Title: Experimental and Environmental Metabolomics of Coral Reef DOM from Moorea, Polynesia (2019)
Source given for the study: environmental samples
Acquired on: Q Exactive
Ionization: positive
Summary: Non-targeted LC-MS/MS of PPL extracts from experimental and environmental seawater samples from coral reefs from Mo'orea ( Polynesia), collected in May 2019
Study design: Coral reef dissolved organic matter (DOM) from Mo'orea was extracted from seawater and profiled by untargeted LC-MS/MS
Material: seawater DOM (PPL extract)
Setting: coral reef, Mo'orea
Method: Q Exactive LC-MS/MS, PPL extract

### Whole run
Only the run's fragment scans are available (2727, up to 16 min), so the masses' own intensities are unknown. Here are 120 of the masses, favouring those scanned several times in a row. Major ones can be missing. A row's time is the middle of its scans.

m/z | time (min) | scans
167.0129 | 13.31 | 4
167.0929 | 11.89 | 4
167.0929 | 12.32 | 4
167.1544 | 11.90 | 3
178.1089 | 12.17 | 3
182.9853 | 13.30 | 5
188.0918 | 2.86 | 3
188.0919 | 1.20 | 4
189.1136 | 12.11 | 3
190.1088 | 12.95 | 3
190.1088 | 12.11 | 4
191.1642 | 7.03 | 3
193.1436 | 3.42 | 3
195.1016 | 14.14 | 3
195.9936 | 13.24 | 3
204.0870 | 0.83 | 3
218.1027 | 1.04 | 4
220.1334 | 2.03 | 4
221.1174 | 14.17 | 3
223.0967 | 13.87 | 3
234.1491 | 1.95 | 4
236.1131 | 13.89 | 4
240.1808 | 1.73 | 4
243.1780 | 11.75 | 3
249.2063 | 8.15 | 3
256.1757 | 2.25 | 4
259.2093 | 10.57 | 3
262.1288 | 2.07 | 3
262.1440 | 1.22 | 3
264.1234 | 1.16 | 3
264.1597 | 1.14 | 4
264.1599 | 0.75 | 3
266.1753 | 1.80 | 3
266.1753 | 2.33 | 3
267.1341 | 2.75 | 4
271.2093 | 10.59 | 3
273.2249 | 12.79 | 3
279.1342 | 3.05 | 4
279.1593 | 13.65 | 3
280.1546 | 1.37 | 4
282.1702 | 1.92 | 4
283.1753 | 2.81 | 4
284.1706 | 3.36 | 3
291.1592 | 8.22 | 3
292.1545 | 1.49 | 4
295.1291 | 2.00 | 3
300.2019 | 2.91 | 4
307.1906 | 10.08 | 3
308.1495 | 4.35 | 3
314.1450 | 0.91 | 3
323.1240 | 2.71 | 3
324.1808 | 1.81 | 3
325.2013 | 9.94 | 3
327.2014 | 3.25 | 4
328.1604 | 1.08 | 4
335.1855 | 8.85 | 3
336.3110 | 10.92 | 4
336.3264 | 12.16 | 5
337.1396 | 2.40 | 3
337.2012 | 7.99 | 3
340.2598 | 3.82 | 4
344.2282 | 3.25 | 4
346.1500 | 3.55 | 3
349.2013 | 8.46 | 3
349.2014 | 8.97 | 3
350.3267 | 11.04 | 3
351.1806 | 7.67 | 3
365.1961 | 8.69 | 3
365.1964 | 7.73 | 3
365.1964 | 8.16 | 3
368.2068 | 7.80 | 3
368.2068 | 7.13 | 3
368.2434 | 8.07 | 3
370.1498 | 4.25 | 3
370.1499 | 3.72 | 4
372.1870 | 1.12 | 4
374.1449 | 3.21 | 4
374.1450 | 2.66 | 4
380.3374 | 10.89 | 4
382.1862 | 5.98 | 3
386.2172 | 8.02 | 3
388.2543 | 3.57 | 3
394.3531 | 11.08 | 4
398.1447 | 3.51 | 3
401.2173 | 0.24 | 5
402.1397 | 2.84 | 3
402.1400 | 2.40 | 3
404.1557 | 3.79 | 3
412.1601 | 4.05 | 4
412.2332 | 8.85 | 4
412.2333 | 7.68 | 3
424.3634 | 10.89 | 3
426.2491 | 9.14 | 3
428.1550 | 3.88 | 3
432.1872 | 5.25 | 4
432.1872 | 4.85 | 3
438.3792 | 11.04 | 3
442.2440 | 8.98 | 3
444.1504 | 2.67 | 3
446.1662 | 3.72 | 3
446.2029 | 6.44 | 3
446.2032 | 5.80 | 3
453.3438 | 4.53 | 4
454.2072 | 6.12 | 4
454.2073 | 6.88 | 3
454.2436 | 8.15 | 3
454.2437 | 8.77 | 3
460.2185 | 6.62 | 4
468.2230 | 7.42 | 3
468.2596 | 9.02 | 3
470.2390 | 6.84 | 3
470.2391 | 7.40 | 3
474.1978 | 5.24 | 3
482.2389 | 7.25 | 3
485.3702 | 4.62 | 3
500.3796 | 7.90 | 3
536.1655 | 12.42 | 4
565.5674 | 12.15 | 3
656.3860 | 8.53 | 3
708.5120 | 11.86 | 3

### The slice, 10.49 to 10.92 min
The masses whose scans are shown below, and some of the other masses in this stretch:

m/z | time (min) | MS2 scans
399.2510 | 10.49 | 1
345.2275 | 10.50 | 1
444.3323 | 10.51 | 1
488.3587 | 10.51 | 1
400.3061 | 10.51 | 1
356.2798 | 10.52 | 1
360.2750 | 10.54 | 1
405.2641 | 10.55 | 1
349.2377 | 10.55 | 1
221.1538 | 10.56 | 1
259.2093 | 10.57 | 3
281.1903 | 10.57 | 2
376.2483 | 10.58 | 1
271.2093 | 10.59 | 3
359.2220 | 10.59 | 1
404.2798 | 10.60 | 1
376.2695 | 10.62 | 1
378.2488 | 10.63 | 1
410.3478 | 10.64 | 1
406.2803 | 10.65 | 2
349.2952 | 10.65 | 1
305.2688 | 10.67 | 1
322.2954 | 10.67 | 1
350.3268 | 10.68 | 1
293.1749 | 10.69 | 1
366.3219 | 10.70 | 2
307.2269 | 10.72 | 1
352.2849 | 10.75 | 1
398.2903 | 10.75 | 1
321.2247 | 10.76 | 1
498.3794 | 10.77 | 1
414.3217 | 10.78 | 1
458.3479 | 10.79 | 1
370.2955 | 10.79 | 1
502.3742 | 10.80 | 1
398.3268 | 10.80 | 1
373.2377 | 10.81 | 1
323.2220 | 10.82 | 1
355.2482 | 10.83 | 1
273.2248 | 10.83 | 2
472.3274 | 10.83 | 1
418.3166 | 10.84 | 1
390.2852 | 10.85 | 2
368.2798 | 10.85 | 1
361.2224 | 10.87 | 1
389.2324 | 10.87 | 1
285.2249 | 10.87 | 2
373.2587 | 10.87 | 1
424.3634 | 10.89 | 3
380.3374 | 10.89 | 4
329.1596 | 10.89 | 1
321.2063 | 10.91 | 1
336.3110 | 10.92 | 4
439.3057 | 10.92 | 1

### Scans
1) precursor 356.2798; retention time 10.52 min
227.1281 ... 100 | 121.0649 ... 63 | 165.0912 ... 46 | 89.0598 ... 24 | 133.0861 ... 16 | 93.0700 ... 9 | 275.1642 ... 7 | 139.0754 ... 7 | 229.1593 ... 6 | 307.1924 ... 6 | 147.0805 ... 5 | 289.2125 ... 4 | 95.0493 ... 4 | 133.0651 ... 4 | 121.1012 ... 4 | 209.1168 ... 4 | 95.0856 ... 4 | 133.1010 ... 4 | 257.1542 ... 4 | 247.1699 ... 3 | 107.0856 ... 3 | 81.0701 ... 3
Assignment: Likely formula C20H34O4 ([M+NH4]+, ion C20H38NO4+). Class: Benzene and substituted derivatives.
Possible structures for C20H34O4 [M+NH4]+ (probability): CC(C)(C)CC(C)(C)c1ccc(OCCOCCOCCO)cc1 (0.49); not listed (0.51)
Peaks: 227.1281 C12H19O4+ loss of C8H19N; 165.0912 C10H13O2+; 147.0805 C10H11O+; 139.0754 C8H11O2+; 133.0651 C9H9O+; 121.1012 C9H13+; 121.0649 C8H9O+; 95.0493 C6H7O+; 93.0700 C7H9+

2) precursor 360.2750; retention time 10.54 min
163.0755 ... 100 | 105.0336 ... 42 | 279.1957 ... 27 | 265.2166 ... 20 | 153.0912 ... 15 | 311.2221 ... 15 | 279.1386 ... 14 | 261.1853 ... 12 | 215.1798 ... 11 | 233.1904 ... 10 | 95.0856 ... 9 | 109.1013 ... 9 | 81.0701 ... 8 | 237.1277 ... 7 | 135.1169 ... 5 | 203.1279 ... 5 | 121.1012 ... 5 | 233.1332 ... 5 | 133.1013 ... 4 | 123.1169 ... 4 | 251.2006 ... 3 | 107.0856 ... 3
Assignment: Likely formula C19H34O5 ([M+NH4]+, ion C19H38NO5+).
Peaks: 311.2221 C18H31O4+; 279.1957 C17H27O3+; 265.2166 C17H29O2+; 261.1853 C17H25O2+; 233.1904 C16H25O+; 215.1798 C16H23+; 203.1279 C10H19O4+ loss of C9H19NO; 163.0755 C10H11O2+; 153.0912 C9H13O2+; 135.1169 C10H15+; 133.1013 C10H13+; 123.1169 C9H15+; 121.1012 C9H13+; 109.1013 C8H13+; 105.0336 C7H5O+; 95.0856 C7H11+; 81.0701 C6H9+

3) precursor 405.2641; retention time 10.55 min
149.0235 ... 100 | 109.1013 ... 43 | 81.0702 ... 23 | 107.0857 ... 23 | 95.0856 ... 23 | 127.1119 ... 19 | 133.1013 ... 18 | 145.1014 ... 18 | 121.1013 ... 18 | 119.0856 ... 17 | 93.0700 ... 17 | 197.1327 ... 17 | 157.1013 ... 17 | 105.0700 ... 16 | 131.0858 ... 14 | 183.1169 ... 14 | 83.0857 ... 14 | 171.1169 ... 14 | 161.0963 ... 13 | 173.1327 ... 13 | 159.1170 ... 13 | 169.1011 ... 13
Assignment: Best ion formula, uncertain: C24H37O5+.
Peaks: 197.1327 C15H17+; 183.1169 C14H15+; 173.1327 C13H17+; 171.1169 C13H15+; 169.1011 C13H13+; 161.0963 C11H13O+; 159.1170 C12H15+; 157.1013 C12H13+; 149.0235 C8H5O3+; 145.1014 C11H13+; 133.1013 C10H13+; 131.0858 C10H11+; 127.1119 C8H15O+; 121.1013 C9H13+; 119.0856 C9H11+; 109.1013 C8H13+; 107.0857 C8H11+; 105.0700 C8H9+; 95.0856 C7H11+; 93.0700 C7H9+; 83.0857 C6H11+; 81.0702 C6H9+

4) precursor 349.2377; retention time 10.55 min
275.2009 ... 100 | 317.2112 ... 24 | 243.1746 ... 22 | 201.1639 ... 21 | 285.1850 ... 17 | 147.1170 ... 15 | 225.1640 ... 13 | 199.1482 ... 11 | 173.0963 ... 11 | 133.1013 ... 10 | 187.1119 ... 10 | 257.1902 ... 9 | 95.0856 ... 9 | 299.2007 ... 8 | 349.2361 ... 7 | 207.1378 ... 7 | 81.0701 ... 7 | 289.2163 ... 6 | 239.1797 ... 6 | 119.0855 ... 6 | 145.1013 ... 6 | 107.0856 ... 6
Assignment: Composition C21H33O4+; not identified further.
Peaks: 349.2361 C21H33O4+ precursor; 317.2112 C20H29O3+ loss of CH4O; 299.2007 C20H27O2+; 289.2163 C19H29O2+ loss of C2H4O2; 285.1850 C19H25O2+; 275.2009 C18H27O2+ loss of C3H6O2; 257.1902 C18H25O+ loss of C3H8O3; 243.1746 C17H23O+ loss of C4H10O3; 239.1797 C18H23+; 207.1378 C13H19O2+ loss of C8H14O2; 201.1639 C15H21+ loss of C6H12O4; 199.1482 C15H19+ loss of C6H14O4; 187.1119 C13H15O+ loss of C8H18O3; 173.0963 C12H13O+ loss of C9H20O3; 147.1170 C11H15+; 145.1013 C11H13+; 133.1013 C10H13+; 119.0855 C9H11+; 107.0856 C8H11+; 95.0856 C7H11+; 81.0701 C6H9+

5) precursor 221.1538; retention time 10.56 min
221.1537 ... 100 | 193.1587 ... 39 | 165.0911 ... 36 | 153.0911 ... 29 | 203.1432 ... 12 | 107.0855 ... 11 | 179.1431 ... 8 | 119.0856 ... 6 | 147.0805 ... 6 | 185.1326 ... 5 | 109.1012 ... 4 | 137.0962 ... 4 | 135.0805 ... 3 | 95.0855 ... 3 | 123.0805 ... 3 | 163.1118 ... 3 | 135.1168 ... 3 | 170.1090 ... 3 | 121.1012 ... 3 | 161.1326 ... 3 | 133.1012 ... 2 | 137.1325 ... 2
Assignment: Composition C14H21O2+; not identified further.
Peaks: 221.1537 C14H21O2+ precursor; 203.1432 C14H19O+ loss of H2O; 193.1587 C13H21O+ loss of CO; 185.1326 C14H17+ loss of 2 H2O; 179.1431 C12H19O+ loss of C2H2O; 165.0911 C10H13O2+ loss of C4H8; 163.1118 C11H15O+ loss of C3H6O; 161.1326 C12H17+ loss of C2H4O2; 153.0911 C9H13O2+ loss of C5H8; 147.0805 C10H11O+ loss of C4H10O; 137.1325 C10H17+ loss of C4H4O2; 137.0962 C9H13O+ loss of C5H8O; 135.1168 C10H15+ loss of C4H6O2; 135.0805 C9H11O+ loss of C5H10O; 133.1012 C10H13+ loss of C4H8O2; 123.0805 C8H11O+ loss of C6H10O; 121.1012 C9H13+ loss of C5H8O2; 119.0856 C9H11+ loss of C5H10O2; 109.1012 C8H13+ loss of C6H8O2; 107.0855 C8H11+ loss of C6H10O2; 95.0855 C7H11+ loss of C7H10O2

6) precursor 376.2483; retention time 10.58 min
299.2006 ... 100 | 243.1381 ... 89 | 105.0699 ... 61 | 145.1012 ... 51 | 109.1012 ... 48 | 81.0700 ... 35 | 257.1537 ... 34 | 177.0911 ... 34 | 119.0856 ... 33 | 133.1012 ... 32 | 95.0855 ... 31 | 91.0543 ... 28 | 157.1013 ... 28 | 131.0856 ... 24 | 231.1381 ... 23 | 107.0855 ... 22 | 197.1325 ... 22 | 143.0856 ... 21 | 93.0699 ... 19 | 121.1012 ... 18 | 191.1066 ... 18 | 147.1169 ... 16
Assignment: Likely formula C22H30O4 ([M+NH4]+, ion C22H34NO4+).
Peaks: 299.2006 C20H27O2+ loss of C2H7NO2; 257.1537 C17H21O2+ loss of C5H13NO2; 243.1381 C16H19O2+ loss of C6H15NO2; 231.1381 C15H19O2+ loss of C7H15NO2; 197.1325 C15H17+ loss of C7H17NO4; 191.1066 C12H15O2+ loss of C10H19NO2; 177.0911 C11H13O2+ loss of C11H21NO2; 157.1013 C12H13+; 147.1169 C11H15+; 145.1012 C11H13+; 143.0856 C11H11+; 133.1012 C10H13+; 131.0856 C10H11+; 121.1012 C9H13+; 119.0856 C9H11+; 109.1012 C8H13+; 107.0855 C8H11+; 105.0699 C8H9+; 95.0855 C7H11+; 93.0699 C7H9+; 91.0543 C7H7+; 81.0700 C6H9+

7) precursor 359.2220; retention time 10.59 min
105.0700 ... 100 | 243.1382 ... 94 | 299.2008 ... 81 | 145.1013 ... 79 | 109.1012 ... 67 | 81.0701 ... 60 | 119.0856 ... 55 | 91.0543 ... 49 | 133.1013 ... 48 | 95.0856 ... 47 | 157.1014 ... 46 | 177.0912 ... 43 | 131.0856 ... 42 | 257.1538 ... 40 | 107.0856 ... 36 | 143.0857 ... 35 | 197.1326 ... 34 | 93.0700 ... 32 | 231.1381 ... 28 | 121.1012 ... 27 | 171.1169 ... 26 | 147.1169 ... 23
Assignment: Elutes with scan 6, and the two masses fit one molecule, C22H30O4, as [M+NH4]+ there and [M+H]+ here. That would make the ion C22H31O4+.
Peaks: 299.2008 C20H27O2+ loss of C2H4O2; 257.1538 C17H21O2+ loss of C5H10O2; 243.1382 C16H19O2+ loss of C6H12O2; 231.1381 C15H19O2+ loss of C7H12O2; 197.1326 C15H17+ loss of C7H14O4; 177.0912 C11H13O2+ loss of C11H18O2; 171.1169 C13H15+ loss of C9H16O4; 157.1014 C12H13+; 147.1169 C11H15+; 145.1013 C11H13+; 143.0857 C11H11+; 133.1013 C10H13+; 131.0856 C10H11+; 121.1012 C9H13+; 119.0856 C9H11+; 109.1012 C8H13+; 107.0856 C8H11+; 105.0700 C8H9+; 95.0856 C7H11+; 93.0700 C7H9+; 91.0543 C7H7+; 81.0701 C6H9+

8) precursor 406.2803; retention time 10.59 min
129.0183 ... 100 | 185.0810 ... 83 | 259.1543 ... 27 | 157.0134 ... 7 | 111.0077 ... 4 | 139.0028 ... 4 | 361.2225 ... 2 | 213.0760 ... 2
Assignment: Likely formula C20H36O7 ([M+NH4]+, ion C20H40NO7+). Class: Carboxylic acids and derivatives.
Possible structures for C20H36O7 [M+NH4]+ (probability): CCCCCCOC(=O)C(O)(CC(=O)OCCCC)CC(=O)OCCCC (0.28); CCCCCCOC(=O)CC(O)(CC(=O)OCCCC)C(=O)OCCCC (in silico) (0.15); tributyl 2-ethoxypropane-1,2,3-tricarboxylate, CCCCOC(=O)CC(CC(=O)OCCCC)(OCC)C(=O)OCCCC (0.04); not listed (0.53)
Peaks: 259.1543 C13H23O5+ loss of C7H17NO2; 185.0810 C9H13O4+; 157.0134 C6H5O5+; 129.0183 C5H5O4+

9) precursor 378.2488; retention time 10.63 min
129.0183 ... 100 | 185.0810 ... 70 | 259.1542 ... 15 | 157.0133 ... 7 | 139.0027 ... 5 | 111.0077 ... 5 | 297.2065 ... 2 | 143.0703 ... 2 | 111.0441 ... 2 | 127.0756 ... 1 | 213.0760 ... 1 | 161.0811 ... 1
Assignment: Neutral formula C18H32O7 ([M+NH4]+); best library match Tributyl citrate, SMILES CCCCOC(=O)CC(O)(CC(=O)OCCCC)C(=O)OCCCC. (Carboxylic acids and derivatives).
Peaks: 259.1542 C13H23O5+ loss of C5H13NO2; 185.0810 C9H13O4+; 157.0133 C6H5O5+; 129.0183 C5H5O4+; 111.0077 C5H3O3+

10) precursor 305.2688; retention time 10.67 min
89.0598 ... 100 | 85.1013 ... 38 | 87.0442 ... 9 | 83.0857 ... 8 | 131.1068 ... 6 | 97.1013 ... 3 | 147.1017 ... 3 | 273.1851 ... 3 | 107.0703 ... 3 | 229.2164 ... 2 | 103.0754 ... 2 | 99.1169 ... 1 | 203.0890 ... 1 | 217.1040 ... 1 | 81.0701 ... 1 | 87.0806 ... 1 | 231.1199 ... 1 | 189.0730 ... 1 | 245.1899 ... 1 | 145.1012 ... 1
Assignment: Likely formula C17H36O4 ([M+H]+, ion C17H37O4+). Class: Organooxygen compounds.
Possible structures for C17H36O4 [M+H]+ (probability): CCCCCCCCCCOCCOCCOCC(C)O (in silico) (0.17); CCCCCCCCCCOCCOCCOCCCO (in silico) (0.03); not listed (0.80)
Peaks: 131.1068 C7H15O2+ loss of C10H22O2; 87.0442 C4H7O2+; 85.1013 C6H13+; 83.0857 C6H11+

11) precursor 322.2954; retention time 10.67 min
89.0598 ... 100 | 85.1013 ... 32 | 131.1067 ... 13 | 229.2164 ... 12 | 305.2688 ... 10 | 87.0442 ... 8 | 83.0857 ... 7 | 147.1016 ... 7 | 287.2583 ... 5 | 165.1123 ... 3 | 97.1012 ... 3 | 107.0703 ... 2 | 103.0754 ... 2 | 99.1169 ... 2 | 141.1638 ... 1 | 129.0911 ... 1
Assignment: Elutes with scan 10, and together they fit one molecule, C17H36O4, as [M+H]+ there and [M+NH4]+ here. The ion is then C17H40NO4+.
Possible structures for C17H36O4 [M+NH4]+ (probability): CCCCCCCCCCOCCOCCOCC(C)O (in silico) (0.16); not listed (0.84)
Peaks: 305.2688 C17H37O4+ loss of NH3; 287.2583 C17H35O3+ loss of H2O + NH3; 229.2164 C14H29O2+; 147.1016 C7H15O3+; 131.1067 C7H15O2+; 87.0442 C4H7O2+; 85.1013 C6H13+; 83.0857 C6H11+

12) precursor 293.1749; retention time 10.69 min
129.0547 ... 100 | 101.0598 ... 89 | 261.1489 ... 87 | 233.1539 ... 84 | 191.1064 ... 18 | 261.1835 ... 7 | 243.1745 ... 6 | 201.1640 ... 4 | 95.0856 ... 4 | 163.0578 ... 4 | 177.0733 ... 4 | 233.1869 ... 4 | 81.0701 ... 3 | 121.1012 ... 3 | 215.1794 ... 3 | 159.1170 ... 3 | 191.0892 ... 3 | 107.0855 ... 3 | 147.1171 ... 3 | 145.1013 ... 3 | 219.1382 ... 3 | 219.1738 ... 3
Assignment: Likely formula C17H24O4 ([M+H]+, ion C17H25O4+).
Possible structures for C17H24O4 [M+H]+ (probability): COC(=O)CCCC(=O)c1cc(C(C)C)c(OC)cc1C (0.11); methyl 5-(4-ethoxy-2,3,6-trimethylphenyl)-5-oxopentanoate, CCOc1cc(C)c(C(=O)CCCC(=O)OC)c(C)c1C (0.06); not listed (0.83)
Peaks: 261.1489 C16H21O3+ loss of CH4O; 233.1539 C15H21O2+ loss of C2H4O2; 201.1640 C15H21+ loss of C2H4O4; 191.1064 C12H15O2+ loss of C5H10O2; 129.0547 C6H9O3+ loss of C11H16O; 101.0598 C5H9O2+ loss of C12H16O2; 95.0856 C7H11+ loss of C10H14O4

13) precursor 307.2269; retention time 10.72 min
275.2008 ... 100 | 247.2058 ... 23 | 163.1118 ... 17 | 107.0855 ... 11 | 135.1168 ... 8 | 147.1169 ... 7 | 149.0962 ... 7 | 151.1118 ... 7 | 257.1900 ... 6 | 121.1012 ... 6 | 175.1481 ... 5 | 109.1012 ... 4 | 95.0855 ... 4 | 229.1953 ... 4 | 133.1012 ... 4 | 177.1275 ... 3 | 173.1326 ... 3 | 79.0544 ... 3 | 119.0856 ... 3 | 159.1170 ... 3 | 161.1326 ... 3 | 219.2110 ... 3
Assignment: Composition C19H31O3+; not identified further.
Peaks: 275.2008 C18H27O2+ loss of CH4O; 257.1900 C18H25O+; 247.2058 C17H27O+ loss of C2H4O2; 175.1481 C13H19+ loss of C6H12O3; 163.1118 C11H15O+ loss of C8H16O2; 151.1118 C10H15O+ loss of C9H16O2; 149.0962 C10H13O+ loss of C9H18O2; 147.1169 C11H15+ loss of C8H16O3; 135.1168 C10H15+ loss of C9H16O3; 121.1012 C9H13+ loss of C10H18O3; 109.1012 C8H13+ loss of C11H18O3; 107.0855 C8H11+

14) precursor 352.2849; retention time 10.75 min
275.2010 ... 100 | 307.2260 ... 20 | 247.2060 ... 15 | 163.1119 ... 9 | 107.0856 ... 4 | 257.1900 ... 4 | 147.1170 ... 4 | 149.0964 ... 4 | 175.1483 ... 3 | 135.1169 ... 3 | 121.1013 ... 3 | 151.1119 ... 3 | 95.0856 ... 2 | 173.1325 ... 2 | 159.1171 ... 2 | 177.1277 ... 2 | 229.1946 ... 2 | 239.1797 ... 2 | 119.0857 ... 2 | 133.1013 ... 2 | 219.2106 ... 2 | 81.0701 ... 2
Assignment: Composition C21H38NO3+; not identified further.
Peaks: 307.2260 C19H31O3+ loss of C2H7N; 275.2010 C18H27O2+; 257.1900 C18H25O+; 247.2060 C17H27O+ loss of C4H11NO2; 163.1119 C11H15O+ loss of C10H23NO2; 107.0856 C8H11+

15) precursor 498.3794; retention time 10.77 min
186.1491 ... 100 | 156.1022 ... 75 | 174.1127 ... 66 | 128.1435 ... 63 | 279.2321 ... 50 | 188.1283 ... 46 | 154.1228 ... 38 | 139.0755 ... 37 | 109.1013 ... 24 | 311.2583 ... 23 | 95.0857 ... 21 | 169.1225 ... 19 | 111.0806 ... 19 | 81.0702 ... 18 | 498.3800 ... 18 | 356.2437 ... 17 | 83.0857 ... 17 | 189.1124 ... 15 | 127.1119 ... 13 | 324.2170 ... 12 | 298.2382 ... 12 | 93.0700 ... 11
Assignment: Composition C28H52NO6+; not identified further. Class: Fatty Acyls.
Peaks: 498.3800 C28H52NO6+ precursor; 356.2437 C19H34NO5+ loss of C9H18O; 324.2170 C18H30NO4+ loss of C10H22O2; 311.2583 C19H35O3+ loss of C9H17NO3; 298.2382 C17H32NO3+; 279.2321 C18H31O2+; 189.1124 C9H17O4+; 188.1283 C9H18NO3+; 186.1491 C10H20NO2+; 174.1127 C8H16NO3+; 169.1225 C10H17O2+; 156.1022 C8H14NO2+; 154.1228 C9H16NO+; 139.0755 C8H11O2+; 128.1435 C8H18N+; 127.1119 C8H15O+; 111.0806 C7H11O+; 109.1013 C8H13+; 95.0857 C7H11+; 93.0700 C7H9+; 83.0857 C6H11+; 81.0702 C6H9+

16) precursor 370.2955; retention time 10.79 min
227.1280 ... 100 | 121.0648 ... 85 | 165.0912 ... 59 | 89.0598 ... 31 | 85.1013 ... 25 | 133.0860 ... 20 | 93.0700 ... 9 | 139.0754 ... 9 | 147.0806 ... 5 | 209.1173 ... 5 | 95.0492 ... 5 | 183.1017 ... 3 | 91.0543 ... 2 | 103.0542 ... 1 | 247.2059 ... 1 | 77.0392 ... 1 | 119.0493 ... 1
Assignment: Likely formula C21H36O4 ([M+NH4]+, ion C21H40NO4+). Class: Phenol ethers.
Possible structures for C21H36O4 [M+NH4]+ (probability): CCCCCCC(C)(C)c1ccc(OCCOCCOCCO)cc1 (0.29); not listed (0.71)
Peaks: 227.1280 C12H19O4+ loss of C9H21N; 165.0912 C10H13O2+; 147.0806 C10H11O+; 139.0754 C8H11O2+; 121.0648 C8H9O+; 95.0492 C6H7O+; 93.0700 C7H9+; 85.1013 C6H13+

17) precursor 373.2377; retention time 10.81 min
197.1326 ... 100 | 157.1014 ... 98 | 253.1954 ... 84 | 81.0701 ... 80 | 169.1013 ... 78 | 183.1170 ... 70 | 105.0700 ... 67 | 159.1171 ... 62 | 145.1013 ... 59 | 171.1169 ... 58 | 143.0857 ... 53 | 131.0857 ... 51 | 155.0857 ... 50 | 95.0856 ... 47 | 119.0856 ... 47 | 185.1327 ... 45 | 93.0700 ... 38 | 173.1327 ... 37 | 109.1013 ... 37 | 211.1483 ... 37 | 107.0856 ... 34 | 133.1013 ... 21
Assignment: Composition C23H33O4+; not identified further.
Peaks: 253.1954 C19H25+ loss of C4H8O4; 211.1483 C16H19+ loss of C7H14O4; 197.1326 C15H17+ loss of C8H16O4; 185.1327 C14H17+ loss of C9H16O4; 183.1170 C14H15+ loss of C9H18O4; 173.1327 C13H17+; 171.1169 C13H15+; 169.1013 C13H13+; 159.1171 C12H15+; 157.1014 C12H13+; 155.0857 C12H11+; 145.1013 C11H13+; 143.0857 C11H11+; 133.1013 C10H13+; 131.0857 C10H11+; 119.0856 C9H11+; 109.1013 C8H13+; 107.0856 C8H11+; 105.0700 C8H9+; 95.0856 C7H11+; 93.0700 C7H9+; 81.0701 C6H9+

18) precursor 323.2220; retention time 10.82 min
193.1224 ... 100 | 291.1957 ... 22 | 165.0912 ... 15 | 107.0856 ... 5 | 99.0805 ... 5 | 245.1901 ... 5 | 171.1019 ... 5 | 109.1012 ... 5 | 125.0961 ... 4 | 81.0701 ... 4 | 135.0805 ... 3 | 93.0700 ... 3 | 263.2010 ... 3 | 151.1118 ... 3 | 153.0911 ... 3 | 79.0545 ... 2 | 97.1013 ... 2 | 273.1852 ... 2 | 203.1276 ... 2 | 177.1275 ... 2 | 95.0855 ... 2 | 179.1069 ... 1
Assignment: Composition C19H31O4+; not identified further.
Peaks: 291.1957 C18H27O3+ loss of CH4O; 245.1901 C17H25O+ loss of C2H6O3; 193.1224 C12H17O2+ loss of C7H14O2; 171.1019 C9H15O3+ loss of C10H16O; 165.0912 C10H13O2+ loss of C9H18O2; 125.0961 C8H13O+ loss of C11H18O3; 109.1012 C8H13+; 107.0856 C8H11+; 99.0805 C6H11O+

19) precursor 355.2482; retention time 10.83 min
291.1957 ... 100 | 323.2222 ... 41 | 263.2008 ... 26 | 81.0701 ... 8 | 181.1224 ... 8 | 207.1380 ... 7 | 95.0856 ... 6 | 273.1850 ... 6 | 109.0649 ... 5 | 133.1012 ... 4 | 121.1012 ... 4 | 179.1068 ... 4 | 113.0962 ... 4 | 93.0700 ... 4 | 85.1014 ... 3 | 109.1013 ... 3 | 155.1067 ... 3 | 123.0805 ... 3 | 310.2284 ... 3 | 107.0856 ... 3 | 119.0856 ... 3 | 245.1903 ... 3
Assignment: Likely formula C20H34O5 ([M+H]+, ion C20H35O5+).
Peaks: 323.2222 C19H31O4+ loss of CH4O; 291.1957 C18H27O3+; 273.1850 C18H25O2+; 263.2008 C17H27O2+ loss of C3H8O3; 207.1380 C13H19O2+ loss of C7H16O3; 181.1224 C11H17O2+ loss of C9H18O3; 133.1012 C10H13+; 121.1012 C9H13+; 109.0649 C7H9O+; 95.0856 C7H11+; 81.0701 C6H9+

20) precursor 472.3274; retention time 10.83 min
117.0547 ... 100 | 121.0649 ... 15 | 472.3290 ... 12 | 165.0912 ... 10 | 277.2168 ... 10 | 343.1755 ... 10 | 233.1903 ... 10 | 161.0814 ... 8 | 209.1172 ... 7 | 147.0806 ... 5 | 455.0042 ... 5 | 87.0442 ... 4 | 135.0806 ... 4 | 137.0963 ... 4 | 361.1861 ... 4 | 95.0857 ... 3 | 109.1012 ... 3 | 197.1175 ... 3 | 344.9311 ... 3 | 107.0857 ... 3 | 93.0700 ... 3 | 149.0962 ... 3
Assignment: Likely formula C25H42O7 ([M+NH4]+, ion C25H46NO7+).
Peaks: 472.3290 C25H46NO7+ precursor; 343.1755 C17H27O7+ loss of C8H19N; 277.2168 C18H29O2+ loss of C7H17NO5; 233.1903 C16H25O+; 209.1172 C12H17O3+; 165.0912 C10H13O2+; 161.0814 C7H13O4+; 147.0806 C10H11O+; 135.0806 C9H11O+; 121.0649 C8H9O+; 117.0547 C5H9O3+; 87.0442 C4H7O2+

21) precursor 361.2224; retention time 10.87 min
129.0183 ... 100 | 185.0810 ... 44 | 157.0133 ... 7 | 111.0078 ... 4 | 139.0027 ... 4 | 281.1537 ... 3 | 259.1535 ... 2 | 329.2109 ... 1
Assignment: [M+H]+, C18H32O7, CCCCOC(=O)CC(O)(CC(=O)OCCCC)C(=O)OCCCC, Tributyl citrate [level 2]. Belongs to Organic acids and derivatives / Carboxylic acids and derivatives.
Peaks: 185.0810 C9H13O4+ loss of C9H20O3; 157.0133 C6H5O5+; 129.0183 C5H5O4+; 111.0078 C5H3O3+

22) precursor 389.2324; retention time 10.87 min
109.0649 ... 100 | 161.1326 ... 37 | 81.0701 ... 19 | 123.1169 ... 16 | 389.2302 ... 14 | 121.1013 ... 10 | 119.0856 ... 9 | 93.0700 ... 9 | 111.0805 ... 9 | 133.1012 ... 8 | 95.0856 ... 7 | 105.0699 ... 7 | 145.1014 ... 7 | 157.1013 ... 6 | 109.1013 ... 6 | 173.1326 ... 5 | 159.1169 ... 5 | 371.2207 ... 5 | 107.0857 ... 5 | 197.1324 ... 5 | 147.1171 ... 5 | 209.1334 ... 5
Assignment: Composition C23H33O5+; not identified further.
Peaks: 389.2302 C23H33O5+ precursor; 209.1334 C16H17+ loss of C7H16O5; 197.1324 C15H17+ loss of C8H16O5; 173.1326 C13H17+; 161.1326 C12H17+; 159.1169 C12H15+; 157.1013 C12H13+; 147.1171 C11H15+; 145.1014 C11H13+; 133.1012 C10H13+; 123.1169 C9H15+; 121.1013 C9H13+; 119.0856 C9H11+; 111.0805 C7H11O+; 109.1013 C8H13+; 109.0649 C7H9O+; 107.0857 C8H11+; 105.0699 C8H9+; 95.0856 C7H11+; 93.0700 C7H9+; 81.0701 C6H9+

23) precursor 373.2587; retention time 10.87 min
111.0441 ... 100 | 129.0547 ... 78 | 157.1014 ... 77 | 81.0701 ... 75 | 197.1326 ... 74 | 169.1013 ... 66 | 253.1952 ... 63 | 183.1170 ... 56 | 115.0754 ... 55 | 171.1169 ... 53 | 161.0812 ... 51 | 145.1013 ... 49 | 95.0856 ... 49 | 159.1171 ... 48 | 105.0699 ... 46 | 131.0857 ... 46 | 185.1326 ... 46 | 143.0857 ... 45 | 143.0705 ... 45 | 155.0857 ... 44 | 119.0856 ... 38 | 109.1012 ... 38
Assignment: Likely formula C20H36O6 ([M+H]+, ion C20H37O6+).
Peaks: 253.1952 C19H25+; 197.1326 C15H17+; 185.1326 C14H17+; 183.1170 C14H15+; 171.1169 C13H15+; 169.1013 C13H13+; 161.0812 C7H13O4+; 159.1171 C12H15+; 157.1014 C12H13+; 155.0857 C12H11+; 145.1013 C11H13+; 143.0857 C11H11+; 143.0705 C7H11O3+; 131.0857 C10H11+; 129.0547 C6H9O3+; 119.0856 C9H11+; 115.0754 C6H11O2+; 111.0441 C6H7O2+; 109.1012 C8H13+; 105.0699 C8H9+; 95.0856 C7H11+; 81.0701 C6H9+

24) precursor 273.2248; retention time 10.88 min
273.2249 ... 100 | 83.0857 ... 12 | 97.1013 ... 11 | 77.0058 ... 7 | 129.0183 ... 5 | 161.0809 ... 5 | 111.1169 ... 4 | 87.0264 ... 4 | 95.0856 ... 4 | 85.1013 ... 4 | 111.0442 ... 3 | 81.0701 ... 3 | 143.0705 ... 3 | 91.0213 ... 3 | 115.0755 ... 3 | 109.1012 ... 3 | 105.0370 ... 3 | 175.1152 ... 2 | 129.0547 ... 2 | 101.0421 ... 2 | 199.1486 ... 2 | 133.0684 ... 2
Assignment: Likely formula C16H32OS ([M+H]+, ion C16H33OS+).
Peaks: 273.2249 C16H33OS+ precursor; 175.1152 C9H19OS+ loss of C7H14; 133.0684 C6H13OS+ loss of C10H20; 111.1169 C8H15+ loss of C8H18OS; 109.1012 C8H13+; 105.0370 C4H9OS+ loss of C12H24; 101.0421 C5H9S+ loss of C11H24O; 97.1013 C7H13+ loss of C9H20OS; 95.0856 C7H11+; 91.0213 C3H7OS+ loss of C13H26; 87.0264 C4H7S+ loss of C12H26O; 85.1013 C6H13+ loss of C10H20OS; 83.0857 C6H11+ loss of C10H22OS; 81.0701 C6H9+; 77.0058 C2H5OS+ loss of C14H28

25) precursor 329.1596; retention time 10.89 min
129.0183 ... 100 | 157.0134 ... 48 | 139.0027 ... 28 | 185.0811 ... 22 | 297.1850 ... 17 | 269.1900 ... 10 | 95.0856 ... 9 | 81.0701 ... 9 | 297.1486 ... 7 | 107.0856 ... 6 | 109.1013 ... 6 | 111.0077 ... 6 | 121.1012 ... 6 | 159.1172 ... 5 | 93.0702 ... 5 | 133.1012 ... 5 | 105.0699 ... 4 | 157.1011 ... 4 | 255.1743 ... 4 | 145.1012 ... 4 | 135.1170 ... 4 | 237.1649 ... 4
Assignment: Likely formula C16H24O7 ([M+H]+, ion C16H25O7+).
Peaks: 185.0811 C9H13O4+ loss of C7H12O3; 159.1172 C12H15+ loss of C4H10O7; 157.1011 C12H13+; 157.0134 C6H5O5+ loss of C10H20O2; 133.1012 C10H13+ loss of C6H12O7; 129.0183 C5H5O4+; 121.1012 C9H13+; 111.0077 C5H3O3+; 109.1013 C8H13+; 107.0856 C8H11+; 105.0699 C8H9+; 95.0856 C7H11+; 93.0702 C7H9+; 81.0701 C6H9+

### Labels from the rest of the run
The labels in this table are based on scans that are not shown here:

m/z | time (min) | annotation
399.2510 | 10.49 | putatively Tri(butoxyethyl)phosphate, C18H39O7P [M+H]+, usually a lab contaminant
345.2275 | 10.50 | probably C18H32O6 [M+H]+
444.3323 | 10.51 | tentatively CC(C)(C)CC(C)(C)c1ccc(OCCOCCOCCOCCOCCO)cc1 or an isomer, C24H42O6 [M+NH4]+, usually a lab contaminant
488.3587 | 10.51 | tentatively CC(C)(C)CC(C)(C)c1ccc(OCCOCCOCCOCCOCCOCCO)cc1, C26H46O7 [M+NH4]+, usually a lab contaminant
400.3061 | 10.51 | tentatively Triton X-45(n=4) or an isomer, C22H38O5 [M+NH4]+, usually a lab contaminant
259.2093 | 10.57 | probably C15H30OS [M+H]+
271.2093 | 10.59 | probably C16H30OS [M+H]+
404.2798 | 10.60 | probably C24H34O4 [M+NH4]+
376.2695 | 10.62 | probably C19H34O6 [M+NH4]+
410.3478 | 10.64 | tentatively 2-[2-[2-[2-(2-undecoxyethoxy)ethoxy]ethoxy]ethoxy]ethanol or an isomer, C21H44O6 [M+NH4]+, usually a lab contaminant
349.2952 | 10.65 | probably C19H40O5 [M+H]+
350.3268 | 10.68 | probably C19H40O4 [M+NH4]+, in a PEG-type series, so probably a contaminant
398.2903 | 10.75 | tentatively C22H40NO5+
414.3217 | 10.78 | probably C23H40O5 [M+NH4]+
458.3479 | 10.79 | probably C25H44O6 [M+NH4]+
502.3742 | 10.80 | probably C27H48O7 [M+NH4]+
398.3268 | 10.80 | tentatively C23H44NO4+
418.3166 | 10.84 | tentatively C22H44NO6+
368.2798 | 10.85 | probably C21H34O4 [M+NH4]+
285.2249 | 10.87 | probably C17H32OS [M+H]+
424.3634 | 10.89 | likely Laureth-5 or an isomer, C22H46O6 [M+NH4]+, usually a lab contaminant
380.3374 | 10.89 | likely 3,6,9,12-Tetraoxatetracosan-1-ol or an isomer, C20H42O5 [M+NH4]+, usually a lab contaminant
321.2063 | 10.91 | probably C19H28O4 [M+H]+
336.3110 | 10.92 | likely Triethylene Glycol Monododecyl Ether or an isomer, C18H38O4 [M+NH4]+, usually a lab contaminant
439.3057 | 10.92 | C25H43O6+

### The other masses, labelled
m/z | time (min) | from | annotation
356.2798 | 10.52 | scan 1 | probably C20H34O4 [M+NH4]+
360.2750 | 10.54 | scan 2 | probably C19H34O5 [M+NH4]+
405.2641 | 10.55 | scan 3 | tentatively C24H37O5+
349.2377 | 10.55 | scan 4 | C21H33O4+
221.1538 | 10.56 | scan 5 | C14H21O2+
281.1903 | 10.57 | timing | probably [M+Na]+ of the molecule that gives 259.2093 (C15H30OS)
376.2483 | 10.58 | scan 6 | probably C22H30O4 [M+NH4]+
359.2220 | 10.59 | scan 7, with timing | probably [M+H]+ of the molecule that gives 376.2483 (C22H30O4)
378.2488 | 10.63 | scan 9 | putatively Tributyl citrate, C18H32O7 [M+NH4]+, usually a lab contaminant
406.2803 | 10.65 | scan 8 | probably C20H36O7 [M+NH4]+
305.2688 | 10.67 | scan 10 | probably C17H36O4 [M+H]+
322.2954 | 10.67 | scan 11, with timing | probably [M+NH4]+ of the molecule that gives 305.2688 (C17H36O4)
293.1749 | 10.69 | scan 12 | probably C17H24O4 [M+H]+
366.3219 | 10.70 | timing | probably [M+NH4]+ of the molecule that gives 349.2952 (C19H40O5)
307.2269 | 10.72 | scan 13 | C19H31O3+
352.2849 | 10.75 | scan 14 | C21H38NO3+
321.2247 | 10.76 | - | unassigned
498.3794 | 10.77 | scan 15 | C28H52NO6+
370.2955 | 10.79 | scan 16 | probably C21H36O4 [M+NH4]+
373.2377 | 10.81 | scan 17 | C23H33O4+
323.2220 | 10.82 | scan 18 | C19H31O4+
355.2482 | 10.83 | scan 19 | probably C20H34O5 [M+H]+
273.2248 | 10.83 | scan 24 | probably C16H32OS [M+H]+
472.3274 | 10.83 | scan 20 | probably C25H42O7 [M+NH4]+
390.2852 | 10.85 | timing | probably [M+NH4]+ of the molecule that gives 373.2587 (C20H36O6)
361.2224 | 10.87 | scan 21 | putatively Tributyl citrate, C18H32O7 [M+H]+, usually a lab contaminant
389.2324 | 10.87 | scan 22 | C23H33O5+
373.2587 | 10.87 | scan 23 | probably C20H36O6 [M+H]+
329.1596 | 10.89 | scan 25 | probably C16H24O7 [M+H]+

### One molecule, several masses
- At 10.57 min, 2 masses probably come from one molecule, C15H30OS: 259.2093 [M+H]+ and 281.1903 [M+Na]+.
- At 10.58 min, 2 masses probably come from one molecule, C22H30O4: 376.2483 [M+NH4]+ and 359.2220 [M+H]+.
- At 10.65 min, 2 masses probably come from one molecule, C19H40O5: 349.2952 [M+H]+ and 366.3219 [M+NH4]+.
- At 10.67 min, 2 masses probably come from one molecule, C17H36O4: 305.2688 [M+H]+ and 322.2954 [M+NH4]+.
- At 10.87 min, 2 masses probably come from one molecule, C20H36O6: 373.2587 [M+H]+ and 390.2852 [M+NH4]+.